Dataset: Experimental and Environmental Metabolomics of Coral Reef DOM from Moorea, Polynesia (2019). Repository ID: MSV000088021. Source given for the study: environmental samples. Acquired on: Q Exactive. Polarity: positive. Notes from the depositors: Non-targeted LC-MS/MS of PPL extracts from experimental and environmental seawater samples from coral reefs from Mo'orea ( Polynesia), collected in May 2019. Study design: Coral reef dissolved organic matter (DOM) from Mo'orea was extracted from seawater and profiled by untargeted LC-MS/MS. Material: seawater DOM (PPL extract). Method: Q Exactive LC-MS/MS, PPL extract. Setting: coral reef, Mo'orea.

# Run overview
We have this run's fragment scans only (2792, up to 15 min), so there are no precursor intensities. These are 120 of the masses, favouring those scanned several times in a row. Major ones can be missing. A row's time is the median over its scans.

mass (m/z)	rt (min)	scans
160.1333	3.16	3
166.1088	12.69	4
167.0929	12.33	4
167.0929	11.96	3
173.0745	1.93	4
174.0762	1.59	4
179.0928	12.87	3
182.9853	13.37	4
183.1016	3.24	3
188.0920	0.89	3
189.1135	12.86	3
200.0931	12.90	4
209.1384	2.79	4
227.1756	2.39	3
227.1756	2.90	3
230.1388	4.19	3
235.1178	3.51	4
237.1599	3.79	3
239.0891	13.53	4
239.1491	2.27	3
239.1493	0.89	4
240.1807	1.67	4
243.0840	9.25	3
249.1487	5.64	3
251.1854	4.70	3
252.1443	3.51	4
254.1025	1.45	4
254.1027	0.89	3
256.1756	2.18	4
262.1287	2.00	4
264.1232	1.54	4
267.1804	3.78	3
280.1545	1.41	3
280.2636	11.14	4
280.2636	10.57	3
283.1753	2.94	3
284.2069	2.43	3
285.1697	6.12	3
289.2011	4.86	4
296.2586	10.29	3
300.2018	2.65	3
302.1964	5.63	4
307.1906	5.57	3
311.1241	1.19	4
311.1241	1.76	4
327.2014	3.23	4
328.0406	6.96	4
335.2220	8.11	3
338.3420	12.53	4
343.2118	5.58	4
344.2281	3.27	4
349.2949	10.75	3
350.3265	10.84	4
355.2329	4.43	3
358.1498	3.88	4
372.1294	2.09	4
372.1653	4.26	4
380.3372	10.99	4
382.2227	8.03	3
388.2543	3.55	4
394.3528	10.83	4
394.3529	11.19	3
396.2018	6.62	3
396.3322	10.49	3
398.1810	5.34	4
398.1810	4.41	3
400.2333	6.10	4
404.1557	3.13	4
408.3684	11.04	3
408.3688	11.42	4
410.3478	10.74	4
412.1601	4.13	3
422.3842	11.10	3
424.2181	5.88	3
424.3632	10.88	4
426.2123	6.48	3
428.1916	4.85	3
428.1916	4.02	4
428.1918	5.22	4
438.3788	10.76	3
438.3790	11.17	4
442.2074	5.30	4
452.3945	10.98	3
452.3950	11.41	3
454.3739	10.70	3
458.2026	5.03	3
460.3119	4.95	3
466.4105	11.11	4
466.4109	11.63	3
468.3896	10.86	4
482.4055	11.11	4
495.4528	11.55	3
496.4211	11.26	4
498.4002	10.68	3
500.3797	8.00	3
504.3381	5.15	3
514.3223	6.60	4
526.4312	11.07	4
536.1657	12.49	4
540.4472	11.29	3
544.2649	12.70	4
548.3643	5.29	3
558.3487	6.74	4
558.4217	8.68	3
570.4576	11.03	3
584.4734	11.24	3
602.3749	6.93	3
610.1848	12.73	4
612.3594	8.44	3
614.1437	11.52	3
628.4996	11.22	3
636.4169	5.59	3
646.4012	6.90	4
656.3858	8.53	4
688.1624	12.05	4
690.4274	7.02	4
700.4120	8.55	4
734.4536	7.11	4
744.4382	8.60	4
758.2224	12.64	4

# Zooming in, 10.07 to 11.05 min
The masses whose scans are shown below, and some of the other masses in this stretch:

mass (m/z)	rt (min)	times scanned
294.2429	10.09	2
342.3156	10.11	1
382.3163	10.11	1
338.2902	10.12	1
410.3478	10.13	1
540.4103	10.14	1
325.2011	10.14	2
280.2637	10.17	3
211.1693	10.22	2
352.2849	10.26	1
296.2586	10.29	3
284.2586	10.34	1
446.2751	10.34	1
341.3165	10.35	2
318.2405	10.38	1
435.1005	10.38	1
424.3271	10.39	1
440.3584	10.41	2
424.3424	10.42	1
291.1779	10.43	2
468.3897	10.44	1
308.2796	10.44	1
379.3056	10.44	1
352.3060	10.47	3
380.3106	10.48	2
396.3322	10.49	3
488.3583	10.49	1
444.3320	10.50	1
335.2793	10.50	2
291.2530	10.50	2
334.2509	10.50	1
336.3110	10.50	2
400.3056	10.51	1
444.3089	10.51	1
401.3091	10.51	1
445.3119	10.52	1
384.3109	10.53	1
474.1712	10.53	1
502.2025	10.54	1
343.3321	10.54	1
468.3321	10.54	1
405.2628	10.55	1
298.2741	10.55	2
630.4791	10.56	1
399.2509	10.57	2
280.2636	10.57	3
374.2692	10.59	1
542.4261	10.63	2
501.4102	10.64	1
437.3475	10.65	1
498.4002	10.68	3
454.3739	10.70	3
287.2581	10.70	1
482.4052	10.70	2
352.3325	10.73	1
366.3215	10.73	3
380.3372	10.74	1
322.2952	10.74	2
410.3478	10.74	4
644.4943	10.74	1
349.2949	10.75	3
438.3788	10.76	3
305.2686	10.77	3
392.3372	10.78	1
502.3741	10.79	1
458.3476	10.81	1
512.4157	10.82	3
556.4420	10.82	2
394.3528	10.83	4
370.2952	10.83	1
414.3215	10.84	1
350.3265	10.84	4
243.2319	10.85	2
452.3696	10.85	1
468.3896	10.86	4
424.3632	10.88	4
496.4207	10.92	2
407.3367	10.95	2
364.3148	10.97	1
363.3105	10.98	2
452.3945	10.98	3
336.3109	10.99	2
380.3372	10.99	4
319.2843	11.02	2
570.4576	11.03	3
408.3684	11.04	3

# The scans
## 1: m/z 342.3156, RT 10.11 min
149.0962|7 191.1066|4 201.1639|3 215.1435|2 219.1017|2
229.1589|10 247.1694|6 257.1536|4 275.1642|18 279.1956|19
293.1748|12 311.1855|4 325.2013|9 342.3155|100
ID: No formula scored well. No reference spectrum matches.

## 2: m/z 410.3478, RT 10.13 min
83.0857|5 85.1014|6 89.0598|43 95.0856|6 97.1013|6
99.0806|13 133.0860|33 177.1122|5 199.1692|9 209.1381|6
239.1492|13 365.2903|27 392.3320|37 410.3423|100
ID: Losses from the precursor: C2H7N to 365.2903. Low-mass fragments fit 133.0860 C6H13O3+, 99.0806 C6H11O+, 97.1013 C7H13+, 95.0856 C7H11+, 89.0598 C4H9O2+, 85.1014 C6H13+, 83.0857 C6H11+. Often a marker: 133.0860 (polyethylene glycol unit), 89.0598 (polyethylene glycol unit); isomers are possible. No formula scored well. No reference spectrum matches.

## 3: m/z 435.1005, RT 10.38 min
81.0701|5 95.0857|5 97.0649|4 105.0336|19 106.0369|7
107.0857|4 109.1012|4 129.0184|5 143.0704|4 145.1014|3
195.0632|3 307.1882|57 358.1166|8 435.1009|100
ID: Low-mass fragments fit 145.1014 C11H13+, 143.0704 C7H11O3+, 129.0184 C5H5O4+, 109.1012 C8H13+, 107.0857 C8H11+, 97.0649 C6H9O+, 95.0857 C7H11+, 81.0701 C6H9+. No formula scored well. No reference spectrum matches.

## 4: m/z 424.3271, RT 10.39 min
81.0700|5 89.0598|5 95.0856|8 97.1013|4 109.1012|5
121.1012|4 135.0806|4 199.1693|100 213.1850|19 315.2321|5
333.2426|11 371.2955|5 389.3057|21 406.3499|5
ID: Ion C21H46NO7+, likely [M+NH4]+ of C21H42O7; structure open. A better scan would help confirm this. (p = 0.86).
Peak formulas, by exact mass:
- 213.1850 = C13H25O2+
- 199.1693 = C12H23O2+
- 109.1012 = C8H13+
- 95.0856 = C7H11+
- 89.0598 = C4H9O2+
- 81.0700 = C6H9+

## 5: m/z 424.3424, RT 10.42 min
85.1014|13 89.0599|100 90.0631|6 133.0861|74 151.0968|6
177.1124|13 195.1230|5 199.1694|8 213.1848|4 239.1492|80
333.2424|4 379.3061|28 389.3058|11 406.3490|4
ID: Tentative composition C25H46NO4+. (p = 0.81).
Peak formulas, by exact mass:
- 389.3058 = C25H41O3+ (loss of H2O + NH3)
- 199.1694 = C12H23O2+
- 151.0968 = C6H15O4+
- 85.1014 = C6H13+

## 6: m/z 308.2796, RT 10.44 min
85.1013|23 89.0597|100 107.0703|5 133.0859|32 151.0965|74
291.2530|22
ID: Tentatively 2-[2-(2-decoxyethoxy)ethoxy]ethanol, CCCCCCCCCCOCCOCCOCCO or a related isomer (C16H34O4, [M+NH4]+). (p = 0.56). Class: Organooxygen compounds.
Peak formulas, by exact mass:
- 291.2530 = C16H35O4+ (loss of NH3)
- 151.0965 = C6H15O4+
- 107.0703 = C4H11O3+
- 85.1013 = C6H13+

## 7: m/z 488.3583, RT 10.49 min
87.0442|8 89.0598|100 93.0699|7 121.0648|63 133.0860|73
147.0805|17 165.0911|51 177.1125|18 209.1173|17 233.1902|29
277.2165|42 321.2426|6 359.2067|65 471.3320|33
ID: Likely CC(C)(C)CC(C)(C)c1ccc(OCCOCCOCCOCCOCCOCCO)cc1 (C26H46O7, [M+NH4]+). (p = 0.78).
Chance of each structure for C26H46O7 [M+NH4]+:
- CC(C)(C)CC(C)(C)c1ccc(OCCOCCOCCOCCOCCOCCO)cc1, p=78%
- none of these, p=22%
Peak formulas, by exact mass:
- 471.3320 = C26H47O7+ (loss of NH3)
- 359.2067 = C18H31O7+
- 233.1902 = C16H25O+
- 209.1173 = C12H17O3+
- 165.0911 = C10H13O2+
- 147.0805 = C10H11O+
- 121.0648 = C8H9O+
- 93.0699 = C7H9+
- 87.0442 = C4H7O2+

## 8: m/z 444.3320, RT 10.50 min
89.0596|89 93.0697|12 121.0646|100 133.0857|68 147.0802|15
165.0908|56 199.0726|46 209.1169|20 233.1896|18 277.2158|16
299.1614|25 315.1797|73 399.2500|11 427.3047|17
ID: Tentatively CC(C)(C)CC(C)(C)c1ccc(OCCOCCOCCOCCOCCO)cc1 or a related isomer (C24H42O6, [M+NH4]+). (p = 0.52).
Chance of each structure for C24H42O6 [M+NH4]+:
- CC(C)(C)CC(C)(C)c1ccc(OCCOCCOCCOCCOCCO)cc1, p=35%
- none of these, p=65%
Peak formulas, by exact mass:
- 427.3047 = C24H43O6+ (loss of NH3)
- 315.1797 = C16H27O6+
- 233.1896 = C16H25O+
- 209.1169 = C12H17O3+
- 165.0908 = C10H13O2+
- 147.0802 = C10H11O+
- 121.0646 = C8H9O+
- 93.0697 = C7H9+

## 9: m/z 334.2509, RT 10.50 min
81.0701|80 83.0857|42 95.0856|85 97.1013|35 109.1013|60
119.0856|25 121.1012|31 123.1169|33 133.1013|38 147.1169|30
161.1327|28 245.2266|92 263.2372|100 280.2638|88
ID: Low-mass fragments fit 161.1327 C12H17+, 147.1169 C11H15+, 133.1013 C10H13+, 123.1169 C9H15+, 121.1012 C9H13+, 119.0856 C9H11+, 109.1013 C8H13+, 97.1013 C7H13+, 95.0856 C7H11+, 83.0857 C6H11+, 81.0701 C6H9+. No formula scored well. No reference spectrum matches.

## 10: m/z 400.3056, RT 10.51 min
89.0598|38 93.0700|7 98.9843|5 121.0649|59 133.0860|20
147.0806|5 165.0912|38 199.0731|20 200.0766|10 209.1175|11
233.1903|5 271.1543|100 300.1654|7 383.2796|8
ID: Tentatively Triton X-45(n=4), CC(C)(C)CC(C)(C)c1ccc(OCCOCCOCCOCCO)cc1 or a related isomer (C22H38O5, [M+NH4]+). (p = 0.51).
Chance of each structure for C22H38O5 [M+NH4]+:
- Triton X-45(n=4), CC(C)(C)CC(C)(C)c1ccc(OCCOCCOCCOCCO)cc1, p=35%
- none of these, p=65%
Peak formulas, by exact mass:
- 383.2796 = C22H39O5+ (loss of NH3)
- 271.1543 = C14H23O5+
- 209.1175 = C12H17O3+
- 165.0912 = C10H13O2+
- 147.0806 = C10H11O+
- 121.0649 = C8H9O+
- 93.0700 = C7H9+

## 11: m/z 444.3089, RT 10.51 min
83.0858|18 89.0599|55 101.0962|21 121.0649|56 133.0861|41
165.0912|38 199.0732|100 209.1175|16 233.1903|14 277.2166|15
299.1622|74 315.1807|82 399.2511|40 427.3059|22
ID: Tentative composition C20H47NO7P+. A better scan would help confirm this. (p = 0.83).
Peak formulas, by exact mass:
- 399.2511 = C18H40O7P+ (loss of C2H7N)
- 299.1622 = C12H28O6P+
- 277.2166 = C18H29O2+
- 233.1903 = C16H25O+
- 209.1175 = C12H17O3+
- 199.0732 = C6H16O5P+
- 165.0912 = C10H13O2+
- 133.0861 = C6H13O3+
- 121.0649 = C8H9O+
- 101.0962 = C6H13O+
- 89.0599 = C4H9O2+
- 83.0858 = C6H11+

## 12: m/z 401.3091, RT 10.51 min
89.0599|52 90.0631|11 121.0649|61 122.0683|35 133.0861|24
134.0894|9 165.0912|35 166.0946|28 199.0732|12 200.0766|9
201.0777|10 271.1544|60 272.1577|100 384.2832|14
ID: Ion C22H42NO5+, likely [M+NH4]+ of C22H38O5; structure open. The selected precursor is its M+1 isotope peak. (p = 0.92)

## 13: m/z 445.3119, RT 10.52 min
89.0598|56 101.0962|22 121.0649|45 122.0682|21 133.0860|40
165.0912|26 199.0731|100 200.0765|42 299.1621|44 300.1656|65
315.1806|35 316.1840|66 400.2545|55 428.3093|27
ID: Tentative composition C22H46NaO7+. This ion alone may not settle the call.

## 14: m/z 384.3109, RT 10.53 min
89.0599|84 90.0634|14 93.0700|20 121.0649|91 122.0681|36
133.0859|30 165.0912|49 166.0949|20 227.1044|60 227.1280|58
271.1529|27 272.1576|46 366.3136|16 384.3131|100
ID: Ion C22H42NO4+, likely [M+NH4]+ of C22H38O4; structure open. (p = 0.84).
Peak formulas, by exact mass:
- 384.3131 = precursor
- 227.1280 = C12H19O4+
- 165.0912 = C10H13O2+
- 121.0649 = C8H9O+
- 93.0700 = C7H9+

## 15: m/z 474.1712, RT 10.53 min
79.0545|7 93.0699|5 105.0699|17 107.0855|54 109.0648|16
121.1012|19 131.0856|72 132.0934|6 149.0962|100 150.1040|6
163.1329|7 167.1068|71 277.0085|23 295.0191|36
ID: Low-mass fragments fit 163.1329 C8H19O3+, 149.0962 C10H13O+, 131.0856 C10H11+, 121.1012 C9H13+, 109.0648 C7H9O+, 107.0855 C8H11+, 105.0699 C8H9+, 79.0545 C6H7+. No formula scored well. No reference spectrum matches.

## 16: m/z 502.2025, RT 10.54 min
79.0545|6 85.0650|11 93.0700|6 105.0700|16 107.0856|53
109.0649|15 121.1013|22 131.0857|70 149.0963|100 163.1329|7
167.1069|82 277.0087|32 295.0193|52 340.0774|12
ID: Low-mass fragments fit 163.1329 C8H19O3+, 149.0963 C10H13O+, 131.0857 C10H11+, 121.1013 C9H13+, 109.0649 C7H9O+, 107.0856 C8H11+, 105.0700 C8H9+, 93.0700 C7H9+, 85.0650 C5H9O+, 79.0545 C6H7+. No formula scored well. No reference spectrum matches.

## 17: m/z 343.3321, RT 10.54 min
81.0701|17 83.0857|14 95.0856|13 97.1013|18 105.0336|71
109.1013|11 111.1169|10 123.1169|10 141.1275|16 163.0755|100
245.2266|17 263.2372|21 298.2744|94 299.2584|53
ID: Tentative composition C20H43N2O2+. This spectrum alone may not be enough to confirm it.

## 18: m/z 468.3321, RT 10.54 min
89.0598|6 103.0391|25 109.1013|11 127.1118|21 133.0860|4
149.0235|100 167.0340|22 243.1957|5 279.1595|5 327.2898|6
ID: Tentative composition C26H46NO6+. (p = 0.69).
Peak formulas, by exact mass:
- 327.2898 = C20H39O3+
- 279.1595 = C16H23O4+
- 243.1957 = C14H27O3+
- 167.0340 = C8H7O4+
- 149.0235 = C8H5O3+
- 127.1118 = C8H15O+
- 109.1013 = C8H13+
- 103.0391 = C4H7O3+

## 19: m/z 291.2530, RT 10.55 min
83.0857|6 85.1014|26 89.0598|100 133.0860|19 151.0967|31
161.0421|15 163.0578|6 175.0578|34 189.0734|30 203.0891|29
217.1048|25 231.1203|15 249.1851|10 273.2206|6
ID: Appears at about the same time as scan 6, and together they fit one molecule, C16H34O4, as [M+NH4]+ there and [M+H]+ here. That would make the ion C16H35O4+.
Chance of each structure for C16H34O4 [M+H]+:
- 2-[2-(2-decoxyethoxy)ethoxy]ethanol, CCCCCCCCCCOCCOCCOCCO, p=22%
- none of these, p=78%
Peak formulas, by exact mass:
- 151.0967 = C6H15O4+
- 85.1014 = C6H13+
- 83.0857 = C6H11+

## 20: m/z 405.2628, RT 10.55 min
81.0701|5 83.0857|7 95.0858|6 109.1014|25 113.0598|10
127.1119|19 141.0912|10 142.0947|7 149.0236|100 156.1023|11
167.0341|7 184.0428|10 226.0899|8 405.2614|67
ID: Low-mass fragments fit 156.1023 C8H14NO2+, 141.0912 C8H13O2+, 127.1119 C8H15O+, 113.0598 C6H9O2+, 109.1014 C8H13+, 95.0858 C7H11+, 83.0857 C6H11+, 81.0701 C6H9+. No formula scored well. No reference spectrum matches.

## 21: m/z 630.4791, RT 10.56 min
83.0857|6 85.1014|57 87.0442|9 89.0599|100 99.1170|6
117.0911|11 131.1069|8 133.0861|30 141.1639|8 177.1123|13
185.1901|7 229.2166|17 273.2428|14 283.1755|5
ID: Tentatively CCCCCCCCCCCOCCOCCOCCOCCOCCOCCOCCOCCOCCOCCO or a related isomer (C31H64O11, [M+NH4]+). (p = 0.52).
Peak formulas, by exact mass:
- 283.1755 = C12H27O7+
- 273.2428 = C16H33O3+
- 229.2166 = C14H29O2+
- 185.1901 = C12H25O+
- 177.1123 = C8H17O4+
- 141.1639 = C10H21+
- 133.0861 = C6H13O3+
- 131.1069 = C7H15O2+
- 117.0911 = C6H13O2+
- 99.1170 = C7H15+
- 89.0599 = C4H9O2+
- 87.0442 = C4H7O2+
- 85.1014 = C6H13+
- 83.0857 = C6H11+

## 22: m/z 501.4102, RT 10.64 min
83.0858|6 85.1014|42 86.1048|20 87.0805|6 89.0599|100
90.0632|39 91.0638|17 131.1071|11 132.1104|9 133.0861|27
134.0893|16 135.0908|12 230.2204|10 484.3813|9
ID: Low-mass fragments fit 133.0861 C6H13O3+, 131.1071 C7H15O2+, 89.0599 C4H9O2+, 87.0805 C5H11O+, 85.1014 C6H13+, 83.0858 C6H11+. Often a marker: 133.0861 (polyethylene glycol unit), 89.0599 (polyethylene glycol unit); isomers are possible. No formula scored well. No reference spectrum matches.

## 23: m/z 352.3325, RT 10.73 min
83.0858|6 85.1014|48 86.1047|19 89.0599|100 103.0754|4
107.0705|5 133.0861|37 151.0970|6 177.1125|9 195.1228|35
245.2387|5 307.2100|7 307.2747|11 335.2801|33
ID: Losses from the precursor: C2H7N to 307.2747. Low-mass fragments fit 133.0861 C6H13O3+, 89.0599 C4H9O2+, 85.1014 C6H13+, 83.0858 C6H11+. Often a marker: 133.0861 (polyethylene glycol unit), 89.0599 (polyethylene glycol unit); isomers are possible. No formula scored well. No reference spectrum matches.

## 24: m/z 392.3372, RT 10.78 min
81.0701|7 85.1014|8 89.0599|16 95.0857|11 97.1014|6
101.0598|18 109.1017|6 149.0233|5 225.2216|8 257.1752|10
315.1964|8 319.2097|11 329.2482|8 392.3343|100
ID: Low-mass fragments fit 109.1017 C8H13+, 101.0598 C5H9O2+, 97.1014 C7H13+, 95.0857 C7H11+, 89.0599 C4H9O2+, 85.1014 C6H13+, 81.0701 C6H9+. Often a marker: 89.0599 (polyethylene glycol unit); isomers are possible. Formula candidates: C21H46NO5+, score 0.35. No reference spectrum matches.

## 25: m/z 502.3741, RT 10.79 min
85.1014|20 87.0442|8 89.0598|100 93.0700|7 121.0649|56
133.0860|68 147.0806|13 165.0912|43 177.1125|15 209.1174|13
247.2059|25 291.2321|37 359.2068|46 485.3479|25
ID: Ion C27H52NO7+, likely [M+NH4]+ of C27H48O7; structure open. (p = 1.00).
Chance of each structure for C27H48O7 [M+NH4]+:
- CCCCCCC(C)(C)c1ccc(OCCOCCOCCOCCOCCOCCO)cc1, p=21%
- CCCCCCCCCc1ccc(OCCOCCOCCOCCOCCOCCO)cc1, p=14%
- none of these, p=65%
Peak formulas, by exact mass:
- 485.3479 = C27H49O7+ (loss of NH3)
- 359.2068 = C18H31O7+
- 247.2059 = C17H27O+
- 209.1174 = C12H17O3+
- 165.0912 = C10H13O2+
- 147.0806 = C10H11O+
- 121.0649 = C8H9O+
- 93.0700 = C7H9+
- 87.0442 = C4H7O2+
- 85.1014 = C6H13+

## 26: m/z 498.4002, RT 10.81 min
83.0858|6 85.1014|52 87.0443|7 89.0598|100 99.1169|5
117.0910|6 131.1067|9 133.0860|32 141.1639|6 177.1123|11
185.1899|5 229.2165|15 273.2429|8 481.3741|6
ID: Tentatively CCCCCCCCCCCOCCOCCOCCOCCOCCOCCOCCO or a related isomer (C25H52O8, [M+NH4]+). (p = 0.51).
Peak formulas, by exact mass:
- 481.3741 = C25H53O8+ (loss of NH3)
- 273.2429 = C16H33O3+
- 229.2165 = C14H29O2+
- 185.1899 = C12H25O+
- 177.1123 = C8H17O4+
- 141.1639 = C10H21+
- 133.0860 = C6H13O3+
- 131.1067 = C7H15O2+
- 117.0910 = C6H13O2+
- 99.1169 = C7H15+
- 89.0598 = C4H9O2+
- 87.0443 = C4H7O2+
- 85.1014 = C6H13+
- 83.0858 = C6H11+

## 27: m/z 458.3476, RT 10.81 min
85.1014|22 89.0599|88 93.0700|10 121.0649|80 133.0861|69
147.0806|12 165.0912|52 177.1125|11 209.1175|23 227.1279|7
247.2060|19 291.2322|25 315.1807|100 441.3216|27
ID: Ion C25H48NO6+, likely [M+NH4]+ of C25H44O6; structure open. (p = 1.00). Class: Benzene and substituted derivatives.
Chance of each structure for C25H44O6 [M+NH4]+:
- CCCCCCC(C)(C)c1ccc(OCCOCCOCCOCCOCCO)cc1, p=28%
- CCCCCCCCCc1ccc(OCCOCCOCCOCCOCCO)cc1, p=14%
- none of these, p=58%
Peak formulas, by exact mass:
- 441.3216 = C25H45O6+ (loss of NH3)
- 315.1807 = C16H27O6+
- 247.2060 = C17H27O+
- 227.1279 = C12H19O4+
- 209.1175 = C12H17O3+
- 165.0912 = C10H13O2+
- 147.0806 = C10H11O+
- 121.0649 = C8H9O+
- 93.0700 = C7H9+
- 85.1014 = C6H13+

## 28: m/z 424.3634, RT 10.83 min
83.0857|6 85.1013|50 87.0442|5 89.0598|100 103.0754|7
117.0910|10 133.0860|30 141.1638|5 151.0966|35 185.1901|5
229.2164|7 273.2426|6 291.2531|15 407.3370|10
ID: Likely Laureth-5, CCCCCCCCCCCCOCCOCCOCCOCCOCCO or a close isomer (C22H46O6, [M+NH4]+). (p = 0.70). Class: Organooxygen compounds.
Peak formulas, by exact mass:
- 407.3370 = C22H47O6+ (loss of NH3)
- 291.2531 = C16H35O4+
- 229.2164 = C14H29O2+
- 185.1901 = C12H25O+
- 151.0966 = C6H15O4+
- 141.1638 = C10H21+
- 117.0910 = C6H13O2+
- 103.0754 = C5H11O2+
- 87.0442 = C4H7O2+
- 85.1013 = C6H13+
- 83.0857 = C6H11+

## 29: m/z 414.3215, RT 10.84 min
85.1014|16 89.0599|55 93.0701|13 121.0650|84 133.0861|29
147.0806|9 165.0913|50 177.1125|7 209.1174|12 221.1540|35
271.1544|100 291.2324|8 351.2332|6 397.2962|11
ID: Ion C23H44NO5+, likely [M+NH4]+ of C23H40O5; structure open. (p = 0.98).
Peak formulas, by exact mass:
- 397.2962 = C23H41O5+ (loss of NH3)
- 271.1544 = C14H23O5+
- 221.1540 = C14H21O2+
- 209.1174 = C12H17O3+
- 165.0913 = C10H13O2+
- 147.0806 = C10H11O+
- 121.0650 = C8H9O+
- 93.0701 = C7H9+
- 85.1014 = C6H13+

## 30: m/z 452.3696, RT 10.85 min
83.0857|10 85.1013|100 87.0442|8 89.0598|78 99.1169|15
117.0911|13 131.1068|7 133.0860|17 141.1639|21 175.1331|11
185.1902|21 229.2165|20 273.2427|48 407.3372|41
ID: Low-mass fragments fit 141.1639 C10H21+, 133.0860 C6H13O3+, 131.1068 C7H15O2+, 117.0911 C6H13O2+, 99.1169 C7H15+, 89.0598 C4H9O2+, 87.0442 C4H7O2+, 85.1013 C6H13+, 83.0857 C6H11+. Often a marker: 133.0860 (polyethylene glycol unit), 89.0598 (polyethylene glycol unit); isomers are possible. No formula scored well. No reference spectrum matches.

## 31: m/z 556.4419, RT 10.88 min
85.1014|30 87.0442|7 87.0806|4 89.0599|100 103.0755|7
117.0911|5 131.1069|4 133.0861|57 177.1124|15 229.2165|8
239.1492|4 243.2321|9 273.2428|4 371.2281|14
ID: Tentatively Octaethylene glycol monododecyl ether, CCCCCCCCCCCCOCCOCCOCCOCCOCCOCCOCCOCCO or a related isomer (C28H58O9, [M+NH4]+). (p = 0.56).
Peak formulas, by exact mass:
- 371.2281 = C16H35O9+
- 243.2321 = C15H31O2+
- 239.1492 = C10H23O6+
- 229.2165 = C14H29O2+
- 177.1124 = C8H17O4+
- 133.0861 = C6H13O3+
- 131.1069 = C7H15O2+
- 117.0911 = C6H13O2+
- 103.0755 = C5H11O2+
- 89.0599 = C4H9O2+
- 87.0806 = C5H11O+
- 87.0442 = C4H7O2+
- 85.1014 = C6H13+

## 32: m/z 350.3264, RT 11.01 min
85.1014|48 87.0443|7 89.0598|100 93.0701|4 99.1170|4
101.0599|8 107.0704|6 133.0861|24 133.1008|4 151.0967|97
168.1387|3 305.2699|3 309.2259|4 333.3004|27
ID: Tentatively 2-[2-(2-tridecoxyethoxy)ethoxy]ethanol, CCCCCCCCCCCCCOCCOCCOCCO or a related isomer (C19H40O4, [M+NH4]+). (p = 0.56). Class: Organooxygen compounds.
Peak formulas, by exact mass:
- 333.3004 = C19H41O4+ (loss of NH3)
- 151.0967 = C6H15O4+
- 107.0704 = C4H11O3+
- 101.0599 = C5H9O2+
- 93.0701 = C7H9+
- 87.0443 = C4H7O2+
- 85.1014 = C6H13+

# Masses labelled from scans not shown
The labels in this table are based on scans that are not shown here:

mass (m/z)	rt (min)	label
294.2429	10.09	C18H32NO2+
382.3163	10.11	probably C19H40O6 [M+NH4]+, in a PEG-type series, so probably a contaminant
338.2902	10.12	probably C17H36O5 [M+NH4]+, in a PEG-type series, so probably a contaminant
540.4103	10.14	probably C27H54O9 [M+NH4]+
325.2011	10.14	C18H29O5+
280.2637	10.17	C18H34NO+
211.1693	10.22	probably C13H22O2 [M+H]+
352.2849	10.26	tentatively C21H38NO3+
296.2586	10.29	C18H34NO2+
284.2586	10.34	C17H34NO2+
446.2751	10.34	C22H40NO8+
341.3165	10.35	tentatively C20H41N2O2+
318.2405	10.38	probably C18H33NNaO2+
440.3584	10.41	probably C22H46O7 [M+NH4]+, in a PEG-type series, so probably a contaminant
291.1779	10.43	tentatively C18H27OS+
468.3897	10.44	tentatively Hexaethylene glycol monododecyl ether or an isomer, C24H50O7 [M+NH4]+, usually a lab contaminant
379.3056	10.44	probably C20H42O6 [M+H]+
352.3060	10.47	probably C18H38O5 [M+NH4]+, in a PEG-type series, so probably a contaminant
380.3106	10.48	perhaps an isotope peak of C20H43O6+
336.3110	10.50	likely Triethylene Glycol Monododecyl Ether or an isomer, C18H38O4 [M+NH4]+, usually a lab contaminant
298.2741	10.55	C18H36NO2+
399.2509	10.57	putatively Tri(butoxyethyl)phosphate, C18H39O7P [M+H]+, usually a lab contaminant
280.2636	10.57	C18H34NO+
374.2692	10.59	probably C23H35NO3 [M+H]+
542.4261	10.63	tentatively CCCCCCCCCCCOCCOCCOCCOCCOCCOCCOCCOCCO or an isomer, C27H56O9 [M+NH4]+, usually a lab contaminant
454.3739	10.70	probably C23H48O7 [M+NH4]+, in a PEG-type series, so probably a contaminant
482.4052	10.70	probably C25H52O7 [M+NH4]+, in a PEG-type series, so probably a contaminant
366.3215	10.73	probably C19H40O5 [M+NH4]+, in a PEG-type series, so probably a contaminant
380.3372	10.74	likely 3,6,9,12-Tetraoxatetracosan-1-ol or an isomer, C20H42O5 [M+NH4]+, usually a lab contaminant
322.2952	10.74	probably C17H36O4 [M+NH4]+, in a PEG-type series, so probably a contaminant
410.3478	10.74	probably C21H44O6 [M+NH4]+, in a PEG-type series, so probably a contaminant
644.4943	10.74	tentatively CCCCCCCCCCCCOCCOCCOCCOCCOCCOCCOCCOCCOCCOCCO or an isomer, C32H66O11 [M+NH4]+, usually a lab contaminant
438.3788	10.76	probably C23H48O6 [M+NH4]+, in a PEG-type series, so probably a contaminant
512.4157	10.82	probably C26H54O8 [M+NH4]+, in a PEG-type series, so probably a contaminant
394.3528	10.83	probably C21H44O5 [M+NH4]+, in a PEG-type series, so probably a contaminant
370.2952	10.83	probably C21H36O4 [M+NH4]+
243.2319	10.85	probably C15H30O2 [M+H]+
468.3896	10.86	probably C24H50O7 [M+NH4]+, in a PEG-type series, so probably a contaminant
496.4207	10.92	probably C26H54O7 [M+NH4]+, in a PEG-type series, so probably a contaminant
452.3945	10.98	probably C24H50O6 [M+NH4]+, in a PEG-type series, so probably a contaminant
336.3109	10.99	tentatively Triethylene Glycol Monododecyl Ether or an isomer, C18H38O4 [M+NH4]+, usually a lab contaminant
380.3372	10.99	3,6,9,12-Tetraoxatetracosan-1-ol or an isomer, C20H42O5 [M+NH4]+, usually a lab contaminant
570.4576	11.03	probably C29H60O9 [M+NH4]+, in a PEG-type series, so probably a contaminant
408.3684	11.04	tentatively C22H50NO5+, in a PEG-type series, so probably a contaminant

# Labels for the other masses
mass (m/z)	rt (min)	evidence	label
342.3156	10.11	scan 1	unassigned
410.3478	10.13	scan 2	unassigned
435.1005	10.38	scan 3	unassigned
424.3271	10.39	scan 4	probably C21H42O7 [M+NH4]+
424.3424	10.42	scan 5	tentatively C25H46NO4+
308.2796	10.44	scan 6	tentatively 2-[2-(2-decoxyethoxy)ethoxy]ethanol or an isomer, C16H34O4 [M+NH4]+, usually a lab contaminant
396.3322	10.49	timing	probably [M+NH4]+ of the molecule that gives 379.3056 (C20H42O6)
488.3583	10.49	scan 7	likely CC(C)(C)CC(C)(C)c1ccc(OCCOCCOCCOCCOCCOCCO)cc1, C26H46O7 [M+NH4]+, usually a lab contaminant
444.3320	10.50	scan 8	tentatively CC(C)(C)CC(C)(C)c1ccc(OCCOCCOCCOCCOCCO)cc1 or an isomer, C24H42O6 [M+NH4]+, usually a lab contaminant
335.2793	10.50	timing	probably [M+H]+ of the molecule that gives 352.3060 (C18H38O5), in a PEG-type series, so probably a contaminant
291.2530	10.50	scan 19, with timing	probably [M+H]+ of the molecule that gives 308.2796 (tentatively 2-[2-(2-decoxyethoxy)ethoxy]ethanol or an isomer), usually a lab contaminant
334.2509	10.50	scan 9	unassigned
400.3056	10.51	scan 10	tentatively Triton X-45(n=4) or an isomer, C22H38O5 [M+NH4]+, usually a lab contaminant
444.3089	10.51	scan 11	tentatively C20H47NO7P+
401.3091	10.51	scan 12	perhaps an isotope peak of C22H42NO5+
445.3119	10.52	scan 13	tentatively C22H46NaO7+
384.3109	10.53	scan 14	probably C22H38O4 [M+NH4]+
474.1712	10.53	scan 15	unassigned
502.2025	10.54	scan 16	unassigned
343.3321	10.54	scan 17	tentatively C20H43N2O2+
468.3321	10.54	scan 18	tentatively C26H46NO6+
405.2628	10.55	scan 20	unassigned
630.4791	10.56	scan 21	tentatively CCCCCCCCCCCOCCOCCOCCOCCOCCOCCOCCOCCOCCOCCO or an isomer, C31H64O11 [M+NH4]+, usually a lab contaminant
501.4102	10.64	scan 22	unassigned
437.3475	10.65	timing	probably [M+H]+ of the molecule that gives 454.3739 (C23H48O7), in a PEG-type series, so probably a contaminant
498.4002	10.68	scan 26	tentatively CCCCCCCCCCCOCCOCCOCCOCCOCCOCCOCCO or an isomer, C25H52O8 [M+NH4]+, usually a lab contaminant
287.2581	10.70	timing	probably [M+H-H2O]+ of the molecule that gives 322.2952 (C17H36O4), in a PEG-type series, so probably a contaminant
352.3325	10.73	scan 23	unassigned
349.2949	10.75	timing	probably [M+H]+ of the molecule that gives 366.3215 (C19H40O5), in a PEG-type series, so probably a contaminant
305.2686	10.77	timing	probably [M+H]+ of the molecule that gives 322.2952 (C17H36O4), in a PEG-type series, so probably a contaminant
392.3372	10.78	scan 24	unassigned
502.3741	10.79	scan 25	probably C27H48O7 [M+NH4]+
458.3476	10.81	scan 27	probably C25H44O6 [M+NH4]+
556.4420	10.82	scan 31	tentatively Octaethylene glycol monododecyl ether or an isomer, C28H58O9 [M+NH4]+, usually a lab contaminant
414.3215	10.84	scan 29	probably C23H40O5 [M+NH4]+
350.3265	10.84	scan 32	tentatively 2-[2-(2-tridecoxyethoxy)ethoxy]ethanol or an isomer, C19H40O4 [M+NH4]+, usually a lab contaminant
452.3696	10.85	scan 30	unassigned
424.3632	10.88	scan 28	likely Laureth-5 or an isomer, C22H46O6 [M+NH4]+, usually a lab contaminant
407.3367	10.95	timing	probably [M+H]+ of the molecule that gives 424.3632 (likely Laureth-5 or an isomer), usually a lab contaminant
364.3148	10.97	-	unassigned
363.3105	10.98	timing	probably [M+H]+ of the molecule that gives 380.3372 (3,6,9,12-Tetraoxatetracosan-1-ol or an isomer), usually a lab contaminant
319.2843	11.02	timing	probably [M+H]+ of the molecule that gives 336.3109 (tentatively Triethylene Glycol Monododecyl Ether or an isomer), usually a lab contaminant

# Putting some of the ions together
- At 10.44 min, 2 masses probably come from one molecule, tentatively 2-[2-(2-decoxyethoxy)ethoxy]ethanol or an isomer (C16H34O4), usually a lab contaminant: 308.2796 [M+NH4]+ and 291.2530 [M+H]+.
- At 10.44 min, 2 masses probably come from one molecule, C20H42O6: 379.3056 [M+H]+ and 396.3322 [M+NH4]+.
- At 10.47 min, 2 masses probably come from one molecule, C18H38O5, in a PEG-type series, so probably a contaminant: 352.3060 [M+NH4]+ and 335.2793 [M+H]+.
- At 10.70 min, 2 masses probably come from one molecule, C23H48O7, in a PEG-type series, so probably a contaminant: 454.3739 [M+NH4]+ and 437.3475 [M+H]+.
- At 10.73 min, 2 masses probably come from one molecule, C19H40O5, in a PEG-type series, so probably a contaminant: 366.3215 [M+NH4]+ and 349.2949 [M+H]+.
- At 10.74 min, 3 masses probably come from one molecule, C17H36O4, in a PEG-type series, so probably a contaminant: 322.2952 [M+NH4]+, 305.2686 [M+H]+ and 287.2581 [M+H-H2O]+.
- At 10.88 min, 2 masses probably come from one molecule, likely Laureth-5 or an isomer (C22H46O6), usually a lab contaminant: 424.3632 [M+NH4]+ and 407.3367 [M+H]+.
- At 10.99 min, 2 masses probably come from one molecule, tentatively Triethylene Glycol Monododecyl Ether or an isomer (C18H38O4), usually a lab contaminant: 336.3109 [M+NH4]+ and 319.2843 [M+H]+.
- At 10.99 min, 2 masses probably come from one molecule, 3,6,9,12-Tetraoxatetracosan-1-ol or an isomer (C20H42O5), usually a lab contaminant: 380.3372 [M+NH4]+ and 363.3105 [M+H]+.